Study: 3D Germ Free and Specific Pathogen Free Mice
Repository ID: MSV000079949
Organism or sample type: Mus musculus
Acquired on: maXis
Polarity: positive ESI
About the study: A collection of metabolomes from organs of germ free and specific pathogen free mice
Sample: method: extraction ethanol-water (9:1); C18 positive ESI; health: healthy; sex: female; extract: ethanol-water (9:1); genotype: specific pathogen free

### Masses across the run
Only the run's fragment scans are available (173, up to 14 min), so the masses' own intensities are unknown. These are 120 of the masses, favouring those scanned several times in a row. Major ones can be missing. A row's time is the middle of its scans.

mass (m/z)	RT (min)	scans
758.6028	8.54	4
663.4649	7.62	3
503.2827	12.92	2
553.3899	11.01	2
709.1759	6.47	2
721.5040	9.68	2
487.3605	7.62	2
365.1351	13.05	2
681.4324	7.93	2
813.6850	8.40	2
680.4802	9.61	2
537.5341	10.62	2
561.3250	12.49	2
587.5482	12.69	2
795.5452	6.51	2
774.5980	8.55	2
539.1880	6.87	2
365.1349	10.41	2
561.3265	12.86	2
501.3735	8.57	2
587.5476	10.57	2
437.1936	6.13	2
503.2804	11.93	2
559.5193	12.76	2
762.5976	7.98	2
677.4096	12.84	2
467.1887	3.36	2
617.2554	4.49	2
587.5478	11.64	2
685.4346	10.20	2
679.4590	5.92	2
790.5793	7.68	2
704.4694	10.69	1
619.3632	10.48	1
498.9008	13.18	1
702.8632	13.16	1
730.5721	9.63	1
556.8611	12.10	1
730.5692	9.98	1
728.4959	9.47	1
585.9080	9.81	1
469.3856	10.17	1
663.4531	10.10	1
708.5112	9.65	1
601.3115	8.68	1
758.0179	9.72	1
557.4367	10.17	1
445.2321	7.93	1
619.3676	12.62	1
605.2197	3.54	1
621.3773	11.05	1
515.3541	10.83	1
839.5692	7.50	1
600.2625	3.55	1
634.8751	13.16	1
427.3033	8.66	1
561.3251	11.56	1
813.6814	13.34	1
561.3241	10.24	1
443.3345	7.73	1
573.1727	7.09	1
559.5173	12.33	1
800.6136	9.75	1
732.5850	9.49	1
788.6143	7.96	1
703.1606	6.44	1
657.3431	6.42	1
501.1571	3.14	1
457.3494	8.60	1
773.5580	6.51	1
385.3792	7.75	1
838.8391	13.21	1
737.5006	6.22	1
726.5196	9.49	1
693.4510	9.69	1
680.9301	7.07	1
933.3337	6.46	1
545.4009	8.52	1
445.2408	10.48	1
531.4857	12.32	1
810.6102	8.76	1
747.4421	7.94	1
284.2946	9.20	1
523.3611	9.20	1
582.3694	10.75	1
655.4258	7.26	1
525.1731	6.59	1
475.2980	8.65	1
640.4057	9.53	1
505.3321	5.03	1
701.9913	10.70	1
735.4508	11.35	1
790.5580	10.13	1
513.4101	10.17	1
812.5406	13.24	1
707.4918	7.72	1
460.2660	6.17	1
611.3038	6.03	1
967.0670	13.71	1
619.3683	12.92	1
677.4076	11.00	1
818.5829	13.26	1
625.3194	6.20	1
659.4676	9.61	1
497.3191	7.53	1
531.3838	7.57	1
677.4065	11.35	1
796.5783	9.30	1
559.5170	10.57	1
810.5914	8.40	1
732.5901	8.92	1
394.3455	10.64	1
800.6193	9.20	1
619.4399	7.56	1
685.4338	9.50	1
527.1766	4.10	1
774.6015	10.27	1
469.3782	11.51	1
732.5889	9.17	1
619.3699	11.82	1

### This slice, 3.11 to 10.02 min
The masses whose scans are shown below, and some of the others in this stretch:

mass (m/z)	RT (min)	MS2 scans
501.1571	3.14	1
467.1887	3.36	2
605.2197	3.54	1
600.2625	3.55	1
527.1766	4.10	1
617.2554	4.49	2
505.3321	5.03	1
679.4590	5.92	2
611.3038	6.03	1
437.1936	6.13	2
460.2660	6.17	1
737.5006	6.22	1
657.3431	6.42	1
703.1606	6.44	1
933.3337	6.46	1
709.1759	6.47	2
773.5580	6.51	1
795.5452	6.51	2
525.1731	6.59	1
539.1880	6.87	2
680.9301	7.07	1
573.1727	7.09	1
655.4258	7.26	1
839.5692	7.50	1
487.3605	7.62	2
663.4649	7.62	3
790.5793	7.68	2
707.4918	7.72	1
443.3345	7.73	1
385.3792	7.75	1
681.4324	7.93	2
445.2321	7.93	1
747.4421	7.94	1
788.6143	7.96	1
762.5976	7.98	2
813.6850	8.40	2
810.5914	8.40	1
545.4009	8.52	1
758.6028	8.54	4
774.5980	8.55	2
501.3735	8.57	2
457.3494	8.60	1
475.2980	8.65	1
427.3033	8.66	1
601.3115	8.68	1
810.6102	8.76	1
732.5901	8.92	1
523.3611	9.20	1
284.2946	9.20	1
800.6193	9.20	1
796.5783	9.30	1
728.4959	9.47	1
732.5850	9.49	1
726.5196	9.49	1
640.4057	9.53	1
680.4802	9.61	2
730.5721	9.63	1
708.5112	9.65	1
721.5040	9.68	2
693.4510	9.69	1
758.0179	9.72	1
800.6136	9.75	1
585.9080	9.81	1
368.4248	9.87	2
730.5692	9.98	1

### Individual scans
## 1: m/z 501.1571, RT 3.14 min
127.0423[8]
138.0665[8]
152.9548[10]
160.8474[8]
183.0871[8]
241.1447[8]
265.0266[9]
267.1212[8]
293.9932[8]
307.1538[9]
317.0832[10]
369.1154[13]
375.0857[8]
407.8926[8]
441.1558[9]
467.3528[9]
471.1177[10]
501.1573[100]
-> Tentative composition C20H30NaO13+. This ion alone may not settle the call.

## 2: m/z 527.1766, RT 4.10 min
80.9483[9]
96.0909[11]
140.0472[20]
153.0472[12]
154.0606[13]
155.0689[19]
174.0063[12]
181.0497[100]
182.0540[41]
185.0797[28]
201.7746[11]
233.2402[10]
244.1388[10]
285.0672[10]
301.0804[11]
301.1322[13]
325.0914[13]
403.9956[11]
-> Tentative composition C24H31O13+. A better scan would help confirm this.

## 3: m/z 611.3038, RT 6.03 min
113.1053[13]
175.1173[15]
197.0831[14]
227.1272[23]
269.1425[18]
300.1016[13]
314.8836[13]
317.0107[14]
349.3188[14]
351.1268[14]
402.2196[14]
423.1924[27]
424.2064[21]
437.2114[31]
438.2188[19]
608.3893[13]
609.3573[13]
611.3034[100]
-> Composition C29H48NaO12+; not identified further. This ion alone may not settle the call.

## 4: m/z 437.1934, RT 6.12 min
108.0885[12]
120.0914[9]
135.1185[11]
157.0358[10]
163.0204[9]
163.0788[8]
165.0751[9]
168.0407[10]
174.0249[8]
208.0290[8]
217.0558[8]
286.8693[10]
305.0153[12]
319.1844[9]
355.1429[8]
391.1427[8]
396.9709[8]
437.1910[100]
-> Tentative composition C24H30NaO6+. A better scan would help confirm this.

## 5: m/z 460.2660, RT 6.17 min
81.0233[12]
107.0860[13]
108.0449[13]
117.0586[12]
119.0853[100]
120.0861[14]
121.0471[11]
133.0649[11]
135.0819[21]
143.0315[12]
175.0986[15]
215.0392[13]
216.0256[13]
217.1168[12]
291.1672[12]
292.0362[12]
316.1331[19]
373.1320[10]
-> Tentative composition C26H38NO6+. A better scan would help confirm this.

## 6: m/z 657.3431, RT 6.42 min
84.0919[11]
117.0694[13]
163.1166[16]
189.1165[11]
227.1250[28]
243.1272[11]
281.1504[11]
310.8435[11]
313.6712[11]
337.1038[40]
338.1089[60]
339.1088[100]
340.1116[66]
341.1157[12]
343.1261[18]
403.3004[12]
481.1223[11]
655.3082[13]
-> Fragments with one fitting formula: 117.0694 C9H9+. No formula scored well. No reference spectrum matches.

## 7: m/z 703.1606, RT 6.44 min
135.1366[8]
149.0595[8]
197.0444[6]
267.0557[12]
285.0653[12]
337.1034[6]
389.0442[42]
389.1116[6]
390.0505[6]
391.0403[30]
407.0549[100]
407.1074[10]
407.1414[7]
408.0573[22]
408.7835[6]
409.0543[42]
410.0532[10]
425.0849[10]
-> The ion is best explained as C28H32FN2O18+.
Annotated peaks:
- 149.0595 = C9H9O2+
- 407.0549 = C13H15N2O13+
- 410.0532 = C17H13FNO10+

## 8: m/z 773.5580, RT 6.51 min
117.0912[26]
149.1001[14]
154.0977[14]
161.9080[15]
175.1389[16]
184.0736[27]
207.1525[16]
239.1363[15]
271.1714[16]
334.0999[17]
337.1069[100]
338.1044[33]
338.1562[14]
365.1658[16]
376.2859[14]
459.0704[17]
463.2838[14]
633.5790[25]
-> Fragments with one fitting formula: 117.0912 C6H13O2+. No formula scored well. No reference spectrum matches.

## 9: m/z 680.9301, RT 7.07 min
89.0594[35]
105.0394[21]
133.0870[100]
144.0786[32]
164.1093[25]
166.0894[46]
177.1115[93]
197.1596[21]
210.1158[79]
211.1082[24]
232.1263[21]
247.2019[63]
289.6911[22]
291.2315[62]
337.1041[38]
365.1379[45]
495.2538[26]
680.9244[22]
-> Fragments with one fitting formula: 89.0594 C4H9O2+. No formula scored well. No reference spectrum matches.

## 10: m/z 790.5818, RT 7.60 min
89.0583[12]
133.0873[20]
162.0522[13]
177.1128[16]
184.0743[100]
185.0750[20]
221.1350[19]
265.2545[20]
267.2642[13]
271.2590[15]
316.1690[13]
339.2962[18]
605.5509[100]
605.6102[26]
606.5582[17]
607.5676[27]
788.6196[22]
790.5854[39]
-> No formula scored well. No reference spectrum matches.

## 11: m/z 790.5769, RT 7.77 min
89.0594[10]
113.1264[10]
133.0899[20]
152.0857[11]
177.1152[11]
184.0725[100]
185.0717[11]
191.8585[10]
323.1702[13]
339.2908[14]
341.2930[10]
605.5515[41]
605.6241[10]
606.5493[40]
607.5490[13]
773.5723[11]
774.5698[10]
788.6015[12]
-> ether phosphatidylcholine; PC O-38:7; C46H80NO7P; [M+H]+.
Annotated peaks:
- 177.1152 = C11H15NO+•
- 184.0725 = C5H15NO4P+
- 339.2908 = C21H39O3+
- 605.5515 = C39H73O4+ (C7H8NO3P lost)
- 773.5723 = C46H80NO6P+•

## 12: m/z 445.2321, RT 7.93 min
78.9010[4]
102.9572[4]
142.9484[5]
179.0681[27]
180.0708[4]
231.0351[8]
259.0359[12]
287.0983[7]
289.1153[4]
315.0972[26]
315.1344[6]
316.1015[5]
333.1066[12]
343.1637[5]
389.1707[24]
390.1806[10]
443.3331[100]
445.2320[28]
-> Tentative composition C20H39NaO7P+.

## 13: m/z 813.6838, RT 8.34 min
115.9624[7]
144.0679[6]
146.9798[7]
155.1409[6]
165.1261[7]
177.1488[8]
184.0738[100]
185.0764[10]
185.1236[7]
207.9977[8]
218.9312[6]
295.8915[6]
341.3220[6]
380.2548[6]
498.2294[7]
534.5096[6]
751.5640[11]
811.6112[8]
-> Likely the lipid SM 42:2;O2 (C47H93N2O6P, [M+H]+).
Annotated peaks:
- 177.1488 = C9H21O3+
- 184.0738 = C5H15NO4P+
- 341.3220 = C25H41+
- 380.2548 = C18H39NO5P+

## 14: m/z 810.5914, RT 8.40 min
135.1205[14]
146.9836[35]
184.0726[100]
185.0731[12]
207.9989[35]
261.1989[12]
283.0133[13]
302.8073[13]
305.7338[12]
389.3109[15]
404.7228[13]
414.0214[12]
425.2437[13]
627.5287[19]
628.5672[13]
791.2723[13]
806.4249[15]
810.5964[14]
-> Tentative composition C44H86NNaO8P+. This ion alone may not settle the call.
Annotated peaks:
- 146.9836 = C4H4O4P+
- 207.9989 = C3H8NNaO6P+
- 810.5964 = C44H86NNaO8P+ (precursor)

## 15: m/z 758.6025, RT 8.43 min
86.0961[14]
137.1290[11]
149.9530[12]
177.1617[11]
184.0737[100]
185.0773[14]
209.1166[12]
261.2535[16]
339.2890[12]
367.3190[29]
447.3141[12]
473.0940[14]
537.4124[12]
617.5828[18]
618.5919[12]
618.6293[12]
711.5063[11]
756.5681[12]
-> Tentative composition C43H85NO7P+.
Annotated peaks:
- 86.0961 = C5H12N+
- 184.0737 = C5H15NO4P+
- 209.1166 = C12H17O3+
- 339.2890 = C21H39O3+
- 367.3190 = C23H43O3+
- 618.5919 = C37H81NO3P+ (C6H4O4 lost)

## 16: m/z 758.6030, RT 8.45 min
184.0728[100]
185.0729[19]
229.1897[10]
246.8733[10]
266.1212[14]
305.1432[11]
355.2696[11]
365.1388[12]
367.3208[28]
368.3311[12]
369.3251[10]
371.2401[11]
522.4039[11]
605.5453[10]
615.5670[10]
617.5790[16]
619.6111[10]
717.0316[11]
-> Tentative composition C43H85NO7P+.
Annotated peaks:
- 184.0728 = C5H15NO4P+
- 367.3208 = C23H43O3+
- 368.3311 = C26H42N+

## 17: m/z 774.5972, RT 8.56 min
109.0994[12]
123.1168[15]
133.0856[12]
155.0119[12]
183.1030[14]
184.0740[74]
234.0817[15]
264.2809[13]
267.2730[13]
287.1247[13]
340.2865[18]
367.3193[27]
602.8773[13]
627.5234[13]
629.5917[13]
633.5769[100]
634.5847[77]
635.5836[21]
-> Composition C43H85NO8P+; not identified further.
Annotated peaks:
- 123.1168 = C9H15+
- 184.0740 = C5H15NO4P+
- 287.1247 = C10H24O7P+
- 340.2865 = C20H38NO3+
- 367.3193 = C23H43O3+

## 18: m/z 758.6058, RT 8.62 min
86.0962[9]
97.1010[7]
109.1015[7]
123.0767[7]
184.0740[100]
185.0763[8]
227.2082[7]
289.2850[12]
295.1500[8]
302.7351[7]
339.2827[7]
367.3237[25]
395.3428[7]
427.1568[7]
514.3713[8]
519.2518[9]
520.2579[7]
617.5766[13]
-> Tentative composition C43H85NO7P+.
Annotated peaks:
- 86.0962 = C5H12N+
- 97.1010 = C7H13+
- 109.1015 = C8H13+
- 184.0740 = C5H15NO4P+
- 367.3237 = C26H41N+•

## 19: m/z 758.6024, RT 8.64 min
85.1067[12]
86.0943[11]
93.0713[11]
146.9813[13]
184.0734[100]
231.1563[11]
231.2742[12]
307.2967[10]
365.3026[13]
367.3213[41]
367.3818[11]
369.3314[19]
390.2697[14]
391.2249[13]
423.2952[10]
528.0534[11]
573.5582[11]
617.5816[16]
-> Tentative composition C43H85NO7P+.
Annotated peaks:
- 184.0734 = C5H15NO4P+
- 367.3213 = C23H43O3+
- 573.5582 = C39H73O2+ (C4H12NO5P lost)

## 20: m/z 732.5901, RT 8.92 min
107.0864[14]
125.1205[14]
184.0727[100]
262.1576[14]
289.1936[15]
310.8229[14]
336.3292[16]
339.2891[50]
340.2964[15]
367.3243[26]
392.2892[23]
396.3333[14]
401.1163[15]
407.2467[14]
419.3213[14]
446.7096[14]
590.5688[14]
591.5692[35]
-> Tentative composition C41H83NO7P+.
Annotated peaks:
- 107.0864 = C8H11+
- 184.0727 = C5H15NO4P+
- 339.2891 = C21H39O3+
- 367.3243 = C26H41N+•
- 591.5692 = C39H75O3+ (C2H8NO4P lost)

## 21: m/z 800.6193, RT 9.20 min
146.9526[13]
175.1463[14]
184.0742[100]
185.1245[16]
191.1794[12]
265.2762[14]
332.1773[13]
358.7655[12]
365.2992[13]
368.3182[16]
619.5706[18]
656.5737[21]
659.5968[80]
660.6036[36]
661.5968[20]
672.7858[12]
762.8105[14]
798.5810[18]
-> Level 4: C45H87NO8P+.
Annotated peaks:
- 184.0742 = C5H15NO4P+
- 191.1794 = C14H23+
- 619.5706 = C43H73NO+•
- 656.5737 = C39H79NO4P+ (C6H8O4 lost)
- 659.5968 = C43H79O4+ (C2H8NO4P lost)
- 660.6036 = C39H83NO4P+ (C6H4O4 lost)

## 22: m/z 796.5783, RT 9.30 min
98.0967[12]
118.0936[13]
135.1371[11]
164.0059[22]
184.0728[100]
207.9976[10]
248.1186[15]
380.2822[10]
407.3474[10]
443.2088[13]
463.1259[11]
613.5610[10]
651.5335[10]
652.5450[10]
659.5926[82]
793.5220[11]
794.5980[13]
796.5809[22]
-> Tentative composition C45H83NO8P+. A better scan would help confirm this.
Annotated peaks:
- 98.0967 = C6H12N+
- 184.0728 = C5H15NO4P+
- 443.2088 = C21H34NO7P+•
- 652.5450 = C39H75NO4P+ (C6H8O4 lost)
- 796.5809 = C45H83NO8P+ (precursor)

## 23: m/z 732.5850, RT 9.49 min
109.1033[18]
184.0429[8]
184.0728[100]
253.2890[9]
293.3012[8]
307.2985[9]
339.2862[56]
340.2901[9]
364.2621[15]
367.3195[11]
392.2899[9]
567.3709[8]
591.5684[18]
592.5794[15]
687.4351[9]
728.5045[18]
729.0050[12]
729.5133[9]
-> The ion is best explained as C41H83NO7P+.
Annotated peaks:
- 184.0728 = C5H15NO4P+
- 253.2890 = C18H37+
- 307.2985 = C21H39O+
- 367.3195 = C23H43O3+
- 591.5684 = C39H75O3+ (C2H8NO4P lost)

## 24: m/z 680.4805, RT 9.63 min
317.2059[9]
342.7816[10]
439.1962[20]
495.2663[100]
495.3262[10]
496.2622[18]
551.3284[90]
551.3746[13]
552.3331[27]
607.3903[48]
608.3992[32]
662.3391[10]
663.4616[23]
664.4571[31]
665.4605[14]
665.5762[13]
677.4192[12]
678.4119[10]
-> [M+NH4]+ of C42H63O4P, probably Tris(2,4-di-tert-butylphenyl)phosphate, CC(C)(C)c1ccc(OP(=O)(Oc2ccc(C(C)(C)C)cc2C(C)(C)C)Oc2ccc(C(C)(C)C)cc2C(C)(C)C)c(C(C)(C)C)c1.
Possible structures for C42H63O4P [M+NH4]+ (probability):
- Tris(2,4-di-tert-butylphenyl)phosphate, CC(C)(C)c1ccc(OP(=O)(Oc2ccc(C(C)(C)C)cc2C(C)(C)C)Oc2ccc(C(C)(C)C)cc2C(C)(C)C)c(C(C)(C)C)c1: 0.76
- something else: 0.24
Annotated peaks:
- 495.2663 = C30H40O4P+ (C12H27N lost)
- 496.2622 = C29H39NO4P+ (C13H28 lost)
- 551.3284 = C34H48O4P+ (C8H19N lost)
- 607.3903 = C38H56O4P+ (C4H11N lost)
- 608.3992 = C38H57O4P+•

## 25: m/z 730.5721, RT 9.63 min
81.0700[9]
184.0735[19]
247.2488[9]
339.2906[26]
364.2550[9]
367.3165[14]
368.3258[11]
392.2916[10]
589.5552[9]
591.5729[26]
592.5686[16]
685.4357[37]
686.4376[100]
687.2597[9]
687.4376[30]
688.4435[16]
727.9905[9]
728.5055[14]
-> Tentative composition C41H81NO7P+. Much of the strong signal is not assigned to this ion.

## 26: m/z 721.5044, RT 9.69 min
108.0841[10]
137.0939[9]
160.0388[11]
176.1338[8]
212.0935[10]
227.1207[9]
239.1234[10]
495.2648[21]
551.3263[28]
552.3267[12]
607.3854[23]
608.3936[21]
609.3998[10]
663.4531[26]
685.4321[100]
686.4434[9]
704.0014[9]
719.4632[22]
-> Tentative composition C44H70N2O4P+. This ion alone may not settle the call.

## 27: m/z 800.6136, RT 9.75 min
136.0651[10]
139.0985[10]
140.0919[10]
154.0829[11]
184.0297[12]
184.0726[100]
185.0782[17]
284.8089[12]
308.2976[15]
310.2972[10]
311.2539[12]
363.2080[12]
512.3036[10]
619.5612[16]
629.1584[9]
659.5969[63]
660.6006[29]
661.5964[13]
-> Tentative composition C45H87NO8P+.
Annotated peaks:
- 184.0726 = C5H15NO4P+
- 363.2080 = C21H32O3P+
- 659.5969 = C43H79O4+ (C2H8NO4P lost)

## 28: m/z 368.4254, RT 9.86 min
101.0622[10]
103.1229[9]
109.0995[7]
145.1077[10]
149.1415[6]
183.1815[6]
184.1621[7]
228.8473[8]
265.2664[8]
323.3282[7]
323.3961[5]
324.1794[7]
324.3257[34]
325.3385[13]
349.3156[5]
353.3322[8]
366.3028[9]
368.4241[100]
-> Tentative composition C25H54N+. A better scan would help confirm this.

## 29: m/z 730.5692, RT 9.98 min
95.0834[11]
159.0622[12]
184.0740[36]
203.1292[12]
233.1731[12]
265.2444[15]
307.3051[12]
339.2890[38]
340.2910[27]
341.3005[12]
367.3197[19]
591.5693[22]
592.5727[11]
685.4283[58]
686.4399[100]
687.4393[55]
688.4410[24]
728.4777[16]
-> Tentative composition C41H81NO7P+. A better scan would help confirm this. Much of the strong signal is not assigned to this ion.

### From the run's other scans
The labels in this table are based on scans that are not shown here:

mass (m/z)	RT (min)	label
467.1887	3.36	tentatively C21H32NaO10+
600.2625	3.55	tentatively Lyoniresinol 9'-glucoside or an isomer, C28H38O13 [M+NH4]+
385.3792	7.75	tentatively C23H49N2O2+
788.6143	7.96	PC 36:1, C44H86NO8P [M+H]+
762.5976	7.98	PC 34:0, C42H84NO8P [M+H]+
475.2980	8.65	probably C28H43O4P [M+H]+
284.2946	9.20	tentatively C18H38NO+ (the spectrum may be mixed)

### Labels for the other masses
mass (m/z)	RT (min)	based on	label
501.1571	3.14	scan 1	tentatively C20H30NaO13+
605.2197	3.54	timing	probably [M+Na]+ of the molecule that gives 600.2625 (tentatively Lyoniresinol 9'-glucoside or an isomer)
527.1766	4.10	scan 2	tentatively C24H31O13+
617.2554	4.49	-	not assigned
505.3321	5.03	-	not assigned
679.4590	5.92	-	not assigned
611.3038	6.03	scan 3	probably C29H48NaO12+
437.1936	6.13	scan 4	tentatively C24H30NaO6+
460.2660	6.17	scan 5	tentatively C26H38NO6+
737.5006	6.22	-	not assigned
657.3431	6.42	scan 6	not assigned
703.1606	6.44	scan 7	C28H32FN2O18+
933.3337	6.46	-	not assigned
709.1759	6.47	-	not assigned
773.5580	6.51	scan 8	not assigned
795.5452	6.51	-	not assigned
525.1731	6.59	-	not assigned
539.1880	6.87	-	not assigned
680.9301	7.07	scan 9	not assigned
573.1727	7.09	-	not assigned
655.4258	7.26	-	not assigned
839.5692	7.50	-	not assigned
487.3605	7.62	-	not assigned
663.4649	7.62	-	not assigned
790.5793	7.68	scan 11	PC O-38:7, C46H80NO7P [M+H]+
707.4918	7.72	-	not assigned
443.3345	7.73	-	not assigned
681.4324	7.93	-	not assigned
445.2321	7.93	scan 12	tentatively C20H39NaO7P+
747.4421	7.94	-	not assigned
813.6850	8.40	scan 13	likely SM 42:2;O2, C47H93N2O6P [M+H]+
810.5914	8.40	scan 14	tentatively C44H86NNaO8P+
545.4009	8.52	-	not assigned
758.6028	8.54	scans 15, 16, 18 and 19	tentatively C43H85NO7P+
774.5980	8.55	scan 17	C43H85NO8P+
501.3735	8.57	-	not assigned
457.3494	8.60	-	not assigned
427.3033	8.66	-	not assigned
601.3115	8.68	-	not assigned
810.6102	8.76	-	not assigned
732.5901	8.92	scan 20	tentatively C41H83NO7P+
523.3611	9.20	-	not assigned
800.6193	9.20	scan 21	C45H87NO8P+
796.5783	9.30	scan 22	tentatively C45H83NO8P+
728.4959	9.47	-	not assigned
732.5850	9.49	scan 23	C41H83NO7P+
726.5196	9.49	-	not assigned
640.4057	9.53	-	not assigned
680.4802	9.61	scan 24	likely Tris(2,4-di-tert-butylphenyl)phosphate, C42H63O4P [M+NH4]+, usually a lab contaminant
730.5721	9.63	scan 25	tentatively C41H81NO7P+ (the spectrum may be mixed)
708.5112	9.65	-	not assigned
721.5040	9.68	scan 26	tentatively C44H70N2O4P+
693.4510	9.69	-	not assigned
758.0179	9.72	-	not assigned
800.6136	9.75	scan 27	tentatively C45H87NO8P+
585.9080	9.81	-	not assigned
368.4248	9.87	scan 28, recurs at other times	tentatively C25H54N+ (perhaps background, or a peak's tail)
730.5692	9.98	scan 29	tentatively C41H81NO7P+ (the spectrum may be mixed)

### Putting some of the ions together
- At 3.55 min, 2 masses probably come from one molecule, tentatively Lyoniresinol 9'-glucoside or an isomer (C28H38O13): 600.2625 [M+NH4]+ and 605.2197 [M+Na]+.